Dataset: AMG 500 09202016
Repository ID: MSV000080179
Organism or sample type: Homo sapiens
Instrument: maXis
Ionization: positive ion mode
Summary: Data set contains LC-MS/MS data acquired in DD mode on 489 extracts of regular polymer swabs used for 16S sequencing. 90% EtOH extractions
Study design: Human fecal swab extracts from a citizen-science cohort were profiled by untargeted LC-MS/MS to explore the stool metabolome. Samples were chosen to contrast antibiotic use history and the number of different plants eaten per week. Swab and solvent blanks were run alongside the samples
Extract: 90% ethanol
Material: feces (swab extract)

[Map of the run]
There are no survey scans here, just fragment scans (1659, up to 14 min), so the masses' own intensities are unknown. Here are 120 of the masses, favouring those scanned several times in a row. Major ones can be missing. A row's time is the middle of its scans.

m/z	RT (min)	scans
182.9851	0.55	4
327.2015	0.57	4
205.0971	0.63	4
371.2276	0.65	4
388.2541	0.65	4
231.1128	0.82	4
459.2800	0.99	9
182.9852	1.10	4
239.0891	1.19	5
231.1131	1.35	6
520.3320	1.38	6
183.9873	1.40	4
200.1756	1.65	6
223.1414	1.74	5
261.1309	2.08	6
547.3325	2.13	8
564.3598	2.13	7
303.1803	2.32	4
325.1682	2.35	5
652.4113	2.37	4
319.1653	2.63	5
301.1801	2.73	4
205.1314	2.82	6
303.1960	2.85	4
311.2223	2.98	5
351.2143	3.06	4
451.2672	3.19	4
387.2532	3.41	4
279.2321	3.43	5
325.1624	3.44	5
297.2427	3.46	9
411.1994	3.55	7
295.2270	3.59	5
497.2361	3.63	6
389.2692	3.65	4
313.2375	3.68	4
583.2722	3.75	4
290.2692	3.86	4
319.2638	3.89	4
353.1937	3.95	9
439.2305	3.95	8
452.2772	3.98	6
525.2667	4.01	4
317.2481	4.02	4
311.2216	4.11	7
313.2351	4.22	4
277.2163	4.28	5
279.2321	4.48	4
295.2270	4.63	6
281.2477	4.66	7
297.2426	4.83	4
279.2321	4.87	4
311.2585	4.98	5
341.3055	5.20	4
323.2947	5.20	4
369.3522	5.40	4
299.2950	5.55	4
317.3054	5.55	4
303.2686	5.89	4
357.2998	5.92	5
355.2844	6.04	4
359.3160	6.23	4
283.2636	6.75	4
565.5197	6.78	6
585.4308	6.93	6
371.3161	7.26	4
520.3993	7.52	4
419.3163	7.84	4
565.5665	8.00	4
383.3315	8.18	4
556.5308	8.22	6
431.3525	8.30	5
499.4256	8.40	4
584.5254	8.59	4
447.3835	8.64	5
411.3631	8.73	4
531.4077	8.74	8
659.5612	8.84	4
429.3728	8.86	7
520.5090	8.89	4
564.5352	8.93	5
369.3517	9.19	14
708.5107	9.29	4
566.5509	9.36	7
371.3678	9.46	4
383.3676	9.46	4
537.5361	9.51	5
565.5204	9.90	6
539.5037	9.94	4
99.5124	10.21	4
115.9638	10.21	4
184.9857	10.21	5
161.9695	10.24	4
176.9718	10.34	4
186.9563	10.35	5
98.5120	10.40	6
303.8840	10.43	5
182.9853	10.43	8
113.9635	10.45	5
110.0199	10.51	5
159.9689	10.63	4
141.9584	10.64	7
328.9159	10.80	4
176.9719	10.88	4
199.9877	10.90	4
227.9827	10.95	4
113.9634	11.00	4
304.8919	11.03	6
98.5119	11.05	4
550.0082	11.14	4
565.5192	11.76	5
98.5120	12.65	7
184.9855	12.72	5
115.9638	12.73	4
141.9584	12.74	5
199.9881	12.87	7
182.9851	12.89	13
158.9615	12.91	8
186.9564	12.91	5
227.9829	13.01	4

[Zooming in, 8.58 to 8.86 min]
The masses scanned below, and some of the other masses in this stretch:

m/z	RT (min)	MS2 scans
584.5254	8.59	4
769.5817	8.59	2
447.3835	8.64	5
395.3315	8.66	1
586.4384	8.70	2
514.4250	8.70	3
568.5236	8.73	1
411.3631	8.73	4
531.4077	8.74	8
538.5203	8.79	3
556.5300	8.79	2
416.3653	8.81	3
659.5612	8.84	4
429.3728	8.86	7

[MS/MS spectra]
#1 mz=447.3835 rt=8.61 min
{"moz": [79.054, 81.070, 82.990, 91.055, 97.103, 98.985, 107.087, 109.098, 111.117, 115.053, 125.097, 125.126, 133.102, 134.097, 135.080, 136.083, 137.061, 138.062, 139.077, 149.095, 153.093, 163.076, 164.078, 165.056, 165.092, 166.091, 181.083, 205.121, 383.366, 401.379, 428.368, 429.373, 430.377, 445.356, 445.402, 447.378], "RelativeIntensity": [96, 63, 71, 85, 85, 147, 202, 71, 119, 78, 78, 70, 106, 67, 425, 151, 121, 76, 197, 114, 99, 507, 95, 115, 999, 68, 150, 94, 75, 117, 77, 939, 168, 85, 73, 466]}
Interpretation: Composition C29H51O3+; not identified further. A better scan would help confirm this. Estimated probability 0.96.
Structure candidates for C29H50O3 [M+H]+, most likely first: Tocopherylquinone, CC1=C(C)C(=O)C(CCC(C)(O)CCCC(C)CCCC(C)CCCC(C)C)=C(C)C1=O, p=0.31; Cc1c(O)c(C)c2c(c1CO)OC(C)(CCCC(C)CCCC(C)CCCC(C)C)CC2, p=0.09; 13-hydroxy-alpha-tocopherol, Cc1c(C)c2c(c(C)c1O)CCC(C)(CCCC(C)CCCC(C)CCCC(C)CO)O2, p=0.05; CCCCCCCCCCCCCCCCC(C)(O)CCC1=C(C)C(=O)C(C)=C(C)C1=O, p=0.05; other, p=0.50
Peak assignments: 447.378 precursor; 429.373 C29H49O2+ loss of H2O; 383.366 C28H47+ loss of CH2O2 + H2O; 165.092 C10H13O2+; 149.095 C10H13O+; 135.080 C9H11O+; 133.102 C10H13+; 125.097 C8H13O+; 115.053 C9H7+; 111.117 C8H15+; 91.055 C7H7+; 81.070 C6H9+; 79.054 C6H7+

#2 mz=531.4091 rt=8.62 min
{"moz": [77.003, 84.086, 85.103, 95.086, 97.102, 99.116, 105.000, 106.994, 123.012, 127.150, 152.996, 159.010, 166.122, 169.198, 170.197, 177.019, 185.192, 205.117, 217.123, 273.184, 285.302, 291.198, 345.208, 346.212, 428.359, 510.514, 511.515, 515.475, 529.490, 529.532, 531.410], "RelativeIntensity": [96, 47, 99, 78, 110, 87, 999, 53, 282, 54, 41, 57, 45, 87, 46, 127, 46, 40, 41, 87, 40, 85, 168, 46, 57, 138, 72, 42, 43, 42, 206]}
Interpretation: C30H59O5S+; most likely C30H58O5S as [M+H]+. No structure assigned. A better scan would help confirm this. Estimated probability 0.82.
Structure candidates for C30H58O5S [M+H]+, most likely first: Didodecyl 3,3'-sulphinylbispropionate, CCCCCCCCCCCCOC(=O)CC[S+]([O-])CCC(=O)OCCCCCCCCCCCC, p=0.19; CCCCCCCCCCCCOC(=O)CCSCCC(=O)OCCCCCCC(O)CCCCC, p=0.11; other, p=0.70
Peak assignments: 531.410 precursor; 345.208 C18H33O4S+ loss of C12H26O; 291.198 C15H31O3S+; 273.184 C18H25O2+; 159.010 C6H7O3S+; 105.000 C3H5O2S+; 99.116 C7H15+; 95.086 C7H11+

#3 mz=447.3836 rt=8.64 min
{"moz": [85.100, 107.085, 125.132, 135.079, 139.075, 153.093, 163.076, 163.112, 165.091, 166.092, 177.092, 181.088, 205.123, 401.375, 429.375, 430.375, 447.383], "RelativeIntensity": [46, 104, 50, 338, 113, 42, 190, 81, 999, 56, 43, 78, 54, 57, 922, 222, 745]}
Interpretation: C29H51O3+; most likely C29H50O3 as [M+H]+. No structure assigned. Estimated probability 0.85. Likely class: Prenol lipids.
Structure candidates for C29H50O3 [M+H]+, most likely first: Tocopherylquinone, CC1=C(C)C(=O)C(CCC(C)(O)CCCC(C)CCCC(C)CCCC(C)C)=C(C)C1=O, p=0.50; CC1=C(C)C(=O)C2(CCC(C)CCCC(C)CCCC(C)CCCC(C)C)OC2(C)C1=O, p=0.06; CC1=C(C)C2=C(CCC(C)(CCCC(C)CCCC(C)CCCC(C)C)O2)C(C)(O)C1=O, p=0.06; Cc1c(O)c(C)c2c(c1CO)OC(C)(CCCC(C)CCCC(C)CCCC(C)C)CC2, p=0.05; CC1=C(C)C(C)(O)C(=O)C2=C1OC(C)(CCCC(C)CCCC(C)CCCC(C)C)CC2, p=0.04; other, p=0.29
Peak assignments: 447.383 precursor; 177.092 C11H13O2+; 165.091 C10H13O2+; 163.112 C11H15O+; 163.076 C10H11O2+; 139.075 C8H11O2+; 135.079 C9H11O+; 125.132 C9H17+; 107.085 C8H11+; 85.100 C6H13+

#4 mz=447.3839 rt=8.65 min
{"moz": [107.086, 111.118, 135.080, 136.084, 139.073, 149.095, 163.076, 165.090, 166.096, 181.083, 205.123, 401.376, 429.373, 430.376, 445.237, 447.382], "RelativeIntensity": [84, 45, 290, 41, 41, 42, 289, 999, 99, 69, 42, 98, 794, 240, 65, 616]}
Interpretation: C29H51O3+; most likely C29H50O3 as [M+H]+. No structure assigned. Estimated probability 0.85. Likely class: Prenol lipids.
Structure candidates for C29H50O3 [M+H]+, most likely first: Tocopherylquinone, CC1=C(C)C(=O)C(CCC(C)(O)CCCC(C)CCCC(C)CCCC(C)C)=C(C)C1=O, p=0.50; CC1=C(C)C(=O)C2(CCC(C)CCCC(C)CCCC(C)CCCC(C)C)OC2(C)C1=O, p=0.06; CC1=C(C)C2=C(CCC(C)(CCCC(C)CCCC(C)CCCC(C)C)O2)C(C)(O)C1=O, p=0.06; Cc1c(O)c(C)c2c(c1CO)OC(C)(CCCC(C)CCCC(C)CCCC(C)C)CC2, p=0.05; CC1=C(C)C(C)(O)C(=O)C2=C1OC(C)(CCCC(C)CCCC(C)CCCC(C)C)CC2, p=0.04; other, p=0.29
Peak assignments: 447.382 precursor; 429.373 C29H49O2+ loss of H2O; 401.376 C28H49O+ loss of CH2O2; 205.123 C13H17O2+; 165.090 C10H13O2+; 163.076 C10H11O2+; 135.080 C9H11O+; 107.086 C8H11+

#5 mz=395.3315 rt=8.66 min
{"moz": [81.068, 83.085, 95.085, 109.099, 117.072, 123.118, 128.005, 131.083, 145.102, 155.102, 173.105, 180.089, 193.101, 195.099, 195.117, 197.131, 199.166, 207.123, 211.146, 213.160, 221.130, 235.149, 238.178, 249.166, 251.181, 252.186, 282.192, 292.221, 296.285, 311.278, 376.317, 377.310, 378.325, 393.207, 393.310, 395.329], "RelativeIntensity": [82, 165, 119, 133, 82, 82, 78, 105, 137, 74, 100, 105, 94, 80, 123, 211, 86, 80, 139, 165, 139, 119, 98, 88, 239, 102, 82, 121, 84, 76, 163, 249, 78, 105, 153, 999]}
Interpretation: Best ion formula, uncertain: C28H43O+. A better scan would help confirm this.

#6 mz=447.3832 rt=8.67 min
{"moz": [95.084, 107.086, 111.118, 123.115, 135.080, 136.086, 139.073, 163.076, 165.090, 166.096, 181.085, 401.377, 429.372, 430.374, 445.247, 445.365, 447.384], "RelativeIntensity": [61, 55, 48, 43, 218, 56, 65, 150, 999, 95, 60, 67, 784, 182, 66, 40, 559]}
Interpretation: Composition C29H51O3+; not identified further. Estimated probability 0.97. Likely class: Prenol lipids. A better scan would help confirm this.
Structure candidates for C29H50O3 [M+H]+, most likely first: Tocopherylquinone, CC1=C(C)C(=O)C(CCC(C)(O)CCCC(C)CCCC(C)CCCC(C)C)=C(C)C1=O, p=0.30; Cc1c(O)c(C)c2c(c1CO)OC(C)(CCCC(C)CCCC(C)CCCC(C)C)CC2, p=0.16; Cc1c(C)c2c(c(C)c1O)CCC(C)(CCCC(C)CC(O)CC(C)CCCC(C)C)O2, p=0.08; Cc1c(C)c2c(c(C)c1O)CCC(C)(CCCCCCCCCCCCCCCCO)O2, p=0.06; 13-hydroxy-alpha-tocopherol, Cc1c(C)c2c(c(C)c1O)CCC(C)(CCCC(C)CCCC(C)CCCC(C)CO)O2, p=0.06; other, p=0.34
Peak assignments: 447.384 precursor; 429.372 C29H49O2+ loss of H2O; 401.377 C28H49O+ loss of CH2O2; 181.085 C10H13O3+; 165.090 C10H13O2+; 135.080 C9H11O+; 107.086 C8H11+

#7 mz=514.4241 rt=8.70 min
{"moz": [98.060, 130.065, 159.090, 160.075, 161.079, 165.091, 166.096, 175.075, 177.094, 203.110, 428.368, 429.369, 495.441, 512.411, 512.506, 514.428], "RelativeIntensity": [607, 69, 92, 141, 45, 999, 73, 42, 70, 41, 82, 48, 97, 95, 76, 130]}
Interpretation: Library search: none. Tentative formulas, best first: C33H56NO3+ 0.25. Small ions: 165.091 C10H13O2+, 130.065 C9H8N+, 98.060 C5H8NO+.

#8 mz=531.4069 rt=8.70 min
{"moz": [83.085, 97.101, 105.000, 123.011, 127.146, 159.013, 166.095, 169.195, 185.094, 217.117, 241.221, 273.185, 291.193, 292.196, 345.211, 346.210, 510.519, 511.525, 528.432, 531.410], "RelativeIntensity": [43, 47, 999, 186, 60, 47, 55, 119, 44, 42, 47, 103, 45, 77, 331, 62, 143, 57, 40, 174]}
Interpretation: [M+H]+ of C30H58O5S; probably CCCCCCCCCCCCOC(=O)CCSCCC(=O)OCCCCCCC(O)CCCCC or a near isomer. Estimated probability 0.74. Likely class: Carboxylic acids and derivatives.
Structure candidates for C30H58O5S [M+H]+, most likely first: Didodecyl 3,3'-sulphinylbispropionate, CCCCCCCCCCCCOC(=O)CC[S+]([O-])CCC(=O)OCCCCCCCCCCCC, p=0.14; CCCCCCCCCCCCOC(=O)CCSCCC(=O)OCCCCCCC(O)CCCCC, p=0.14; other, p=0.72
Peak assignments: 531.410 precursor; 273.185 C18H25O2+; 169.195 C12H25+; 123.011 C3H7O3S+; 105.000 C3H5O2S+; 97.101 C7H13+; 83.085 C6H11+

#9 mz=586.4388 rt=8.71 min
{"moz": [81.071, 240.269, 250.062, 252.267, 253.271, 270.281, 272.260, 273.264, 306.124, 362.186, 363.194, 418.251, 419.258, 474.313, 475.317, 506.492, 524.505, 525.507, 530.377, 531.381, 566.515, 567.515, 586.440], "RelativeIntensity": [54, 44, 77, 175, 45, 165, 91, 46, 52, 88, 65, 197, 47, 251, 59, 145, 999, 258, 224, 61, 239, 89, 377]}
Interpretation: Best ion formula, uncertain: C36H61NO3P+. A better scan would help confirm this. Much of the strong signal is not assigned to this ion.

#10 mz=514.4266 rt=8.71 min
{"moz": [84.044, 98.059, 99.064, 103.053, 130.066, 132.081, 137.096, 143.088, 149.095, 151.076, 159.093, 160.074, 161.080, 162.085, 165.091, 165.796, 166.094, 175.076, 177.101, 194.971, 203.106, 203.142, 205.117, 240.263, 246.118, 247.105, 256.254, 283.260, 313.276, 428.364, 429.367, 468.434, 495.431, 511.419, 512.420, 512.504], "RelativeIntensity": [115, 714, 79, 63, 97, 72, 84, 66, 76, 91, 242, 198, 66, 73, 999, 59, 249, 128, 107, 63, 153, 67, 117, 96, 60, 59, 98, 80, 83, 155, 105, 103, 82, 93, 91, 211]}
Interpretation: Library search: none. Tentative formulas, best first: C33H56NO3+ 0.39. Small ions: 165.091 C10H13O2+, 132.081 C9H10N+, 84.044 C4H6NO+.

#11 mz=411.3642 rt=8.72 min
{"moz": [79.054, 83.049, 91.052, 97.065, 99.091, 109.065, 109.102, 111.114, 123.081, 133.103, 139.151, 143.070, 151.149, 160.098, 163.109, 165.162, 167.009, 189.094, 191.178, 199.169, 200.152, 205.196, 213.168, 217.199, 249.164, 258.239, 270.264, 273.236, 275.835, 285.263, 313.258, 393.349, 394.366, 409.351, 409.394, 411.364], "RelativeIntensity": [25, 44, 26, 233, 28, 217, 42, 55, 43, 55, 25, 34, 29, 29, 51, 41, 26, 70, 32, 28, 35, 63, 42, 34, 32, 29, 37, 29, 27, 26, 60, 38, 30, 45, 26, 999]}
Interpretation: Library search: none. Formula: undetermined. Small ions: 83.049 C5H7O+, 79.054 C6H7+.

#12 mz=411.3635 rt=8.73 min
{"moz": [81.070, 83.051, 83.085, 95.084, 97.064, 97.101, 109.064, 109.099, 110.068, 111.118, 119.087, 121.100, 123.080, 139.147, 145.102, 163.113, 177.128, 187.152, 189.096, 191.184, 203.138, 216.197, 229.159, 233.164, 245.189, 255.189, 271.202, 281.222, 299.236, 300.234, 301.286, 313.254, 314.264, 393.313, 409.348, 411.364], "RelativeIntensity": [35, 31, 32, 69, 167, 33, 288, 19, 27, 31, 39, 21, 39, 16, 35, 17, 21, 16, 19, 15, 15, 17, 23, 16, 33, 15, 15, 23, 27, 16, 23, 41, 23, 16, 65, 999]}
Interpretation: Best ion formula, uncertain: C29H47O+. A better scan would help confirm this. Estimated probability 0.88.
Structure candidates for C29H46O [M+H]+, most likely first: Stigmasta-4,22-dien-3-one, CCC(C=CC(C)C1CCC2C3CCC4=CC(=O)CCC4(C)C3CCC12C)C(C)C, p=0.12; C=C(CCC(C)C1CCC2C3CCC4=CC(=O)CCC4(C)C3CCC12C)C(C)(C)C, p=0.07; C=C(C)C(C)(C)CCC(C)C1CCC2C3CCC4=CC(=O)CCC4(C)C3CCC12C, p=0.07; CCC(=CCC(C)C)C(C)C1CCC2C3CCC4=CC(=O)CCC4(C)C3CCC12C, p=0.06; CC=C(CCC(C)C1CCC2C3CCC4=CC(=O)CCC4(C)C3CCC12C)C(C)C, p=0.04; other, p=0.64
Peak assignments: 411.364 precursor; 299.236 C21H31O+ loss of C8H16; 245.189 C17H25O+ loss of C12H22; 229.159 C16H21O+ loss of C13H26; 145.102 C11H13+; 139.147 C10H19+; 123.080 C8H11O+; 111.118 C8H15+; 109.064 C7H9O+; 97.101 C7H13+; 97.064 C6H9O+; 83.085 C6H11+; 81.070 C6H9+

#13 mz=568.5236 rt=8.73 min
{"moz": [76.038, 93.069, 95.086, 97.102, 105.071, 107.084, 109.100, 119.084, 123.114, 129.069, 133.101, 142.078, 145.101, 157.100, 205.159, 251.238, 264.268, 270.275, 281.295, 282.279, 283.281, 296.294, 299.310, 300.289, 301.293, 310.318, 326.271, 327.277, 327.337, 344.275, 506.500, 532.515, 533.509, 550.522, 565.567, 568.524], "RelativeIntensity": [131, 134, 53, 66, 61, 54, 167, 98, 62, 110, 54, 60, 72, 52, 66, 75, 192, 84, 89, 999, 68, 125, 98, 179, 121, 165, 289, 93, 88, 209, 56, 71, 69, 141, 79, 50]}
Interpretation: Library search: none. Formula: undetermined. Small ions: 145.101 C11H13+, 133.101 C10H13+, 93.069 C7H9+.

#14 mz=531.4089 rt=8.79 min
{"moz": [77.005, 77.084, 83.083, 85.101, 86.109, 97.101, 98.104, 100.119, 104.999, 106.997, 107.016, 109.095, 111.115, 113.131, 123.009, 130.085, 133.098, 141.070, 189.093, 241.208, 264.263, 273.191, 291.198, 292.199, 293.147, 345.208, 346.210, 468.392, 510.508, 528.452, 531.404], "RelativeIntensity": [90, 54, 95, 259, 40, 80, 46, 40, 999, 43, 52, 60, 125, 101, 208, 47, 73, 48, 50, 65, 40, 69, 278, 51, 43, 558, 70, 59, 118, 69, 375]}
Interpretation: C30H59O5S+; most likely C30H58O5S as [M+H]+. No structure assigned. A better scan would help confirm this. Estimated probability 0.81.
Structure candidates for C30H58O5S [M+H]+, most likely first: Didodecyl 3,3'-sulphinylbispropionate, CCCCCCCCCCCCOC(=O)CC[S+]([O-])CCC(=O)OCCCCCCCCCCCC, p=0.17; CCCCCCCCCCCCOC(=O)CCSCCC(=O)OCCCCCCC(O)CCCCC, p=0.09; other, p=0.74
Peak assignments: 531.404 precursor; 345.208 C18H33O4S+ loss of C12H26O; 291.198 C15H31O3S+; 141.070 C11H9+; 107.016 C3H7O2S+; 106.997 C2H3O5+; 104.999 C3H5O2S+; 97.101 C7H13+; 85.101 C6H13+; 77.005 C2H5OS+

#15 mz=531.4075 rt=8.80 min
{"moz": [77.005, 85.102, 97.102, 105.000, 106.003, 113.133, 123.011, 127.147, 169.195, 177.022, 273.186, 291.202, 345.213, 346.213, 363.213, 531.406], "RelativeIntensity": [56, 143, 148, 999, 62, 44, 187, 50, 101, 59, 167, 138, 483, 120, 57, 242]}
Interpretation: C30H59O5S+; most likely C30H58O5S as [M+H]+. No structure assigned. A better scan would help confirm this. Estimated probability 0.83.
Structure candidates for C30H58O5S [M+H]+, most likely first: Didodecyl 3,3'-sulphinylbispropionate, CCCCCCCCCCCCOC(=O)CC[S+]([O-])CCC(=O)OCCCCCCCCCCCC, p=0.19; CCCCCCCCCCCCOC(=O)CCSCCC(=O)OCCCCCCC(O)CCCCC, p=0.10; other, p=0.71
Peak assignments: 531.406 precursor; 177.022 C6H9O4S+; 169.195 C12H25+; 123.011 C3H7O3S+; 113.133 C8H17+; 105.000 C3H5O2S+; 85.102 C6H13+; 77.005 C2H5OS+

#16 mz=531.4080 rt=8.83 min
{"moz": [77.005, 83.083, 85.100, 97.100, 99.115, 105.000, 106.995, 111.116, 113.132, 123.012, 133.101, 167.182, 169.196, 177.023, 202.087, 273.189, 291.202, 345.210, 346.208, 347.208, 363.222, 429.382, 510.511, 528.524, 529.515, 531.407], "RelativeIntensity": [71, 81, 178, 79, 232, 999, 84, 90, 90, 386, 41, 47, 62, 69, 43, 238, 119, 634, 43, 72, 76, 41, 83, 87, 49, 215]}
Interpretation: C30H59O5S+; most likely C30H58O5S as [M+H]+. No structure assigned. A better scan would help confirm this. Estimated probability 0.83.
Structure candidates for C30H58O5S [M+H]+, most likely first: Didodecyl 3,3'-sulphinylbispropionate, CCCCCCCCCCCCOC(=O)CC[S+]([O-])CCC(=O)OCCCCCCCCCCCC, p=0.19; CCCCCCCCCCCCOC(=O)CCSCCC(=O)OCCCCCCC(O)CCCCC, p=0.10; other, p=0.71
Peak assignments: 531.407 precursor; 345.210 C18H33O4S+ loss of C12H26O; 273.189 C15H29O2S+; 133.101 C10H13+; 123.012 C3H7O3S+; 113.132 C8H17+; 105.000 C3H5O2S+; 85.100 C6H13+; 77.005 C2H5OS+

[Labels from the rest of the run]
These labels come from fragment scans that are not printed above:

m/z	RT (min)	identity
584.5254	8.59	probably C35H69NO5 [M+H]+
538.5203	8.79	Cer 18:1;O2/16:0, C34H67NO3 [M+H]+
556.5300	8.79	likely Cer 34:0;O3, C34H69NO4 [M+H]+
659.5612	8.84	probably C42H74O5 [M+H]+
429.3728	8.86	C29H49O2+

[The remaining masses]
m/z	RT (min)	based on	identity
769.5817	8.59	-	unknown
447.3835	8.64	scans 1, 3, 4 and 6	probably C29H50O3 [M+H]+
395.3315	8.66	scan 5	tentatively C28H43O+
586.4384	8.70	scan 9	tentatively C36H61NO3P+ (the spectrum may be mixed)
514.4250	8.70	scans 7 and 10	unknown
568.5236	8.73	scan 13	unknown
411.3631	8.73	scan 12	tentatively C29H47O+
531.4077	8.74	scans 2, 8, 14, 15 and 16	likely CCCCCCCCCCCCOC(=O)CCSCCC(=O)OCCCCCCC(O)CCCCC or an isomer, C30H58O5S [M+H]+, usually a lab contaminant
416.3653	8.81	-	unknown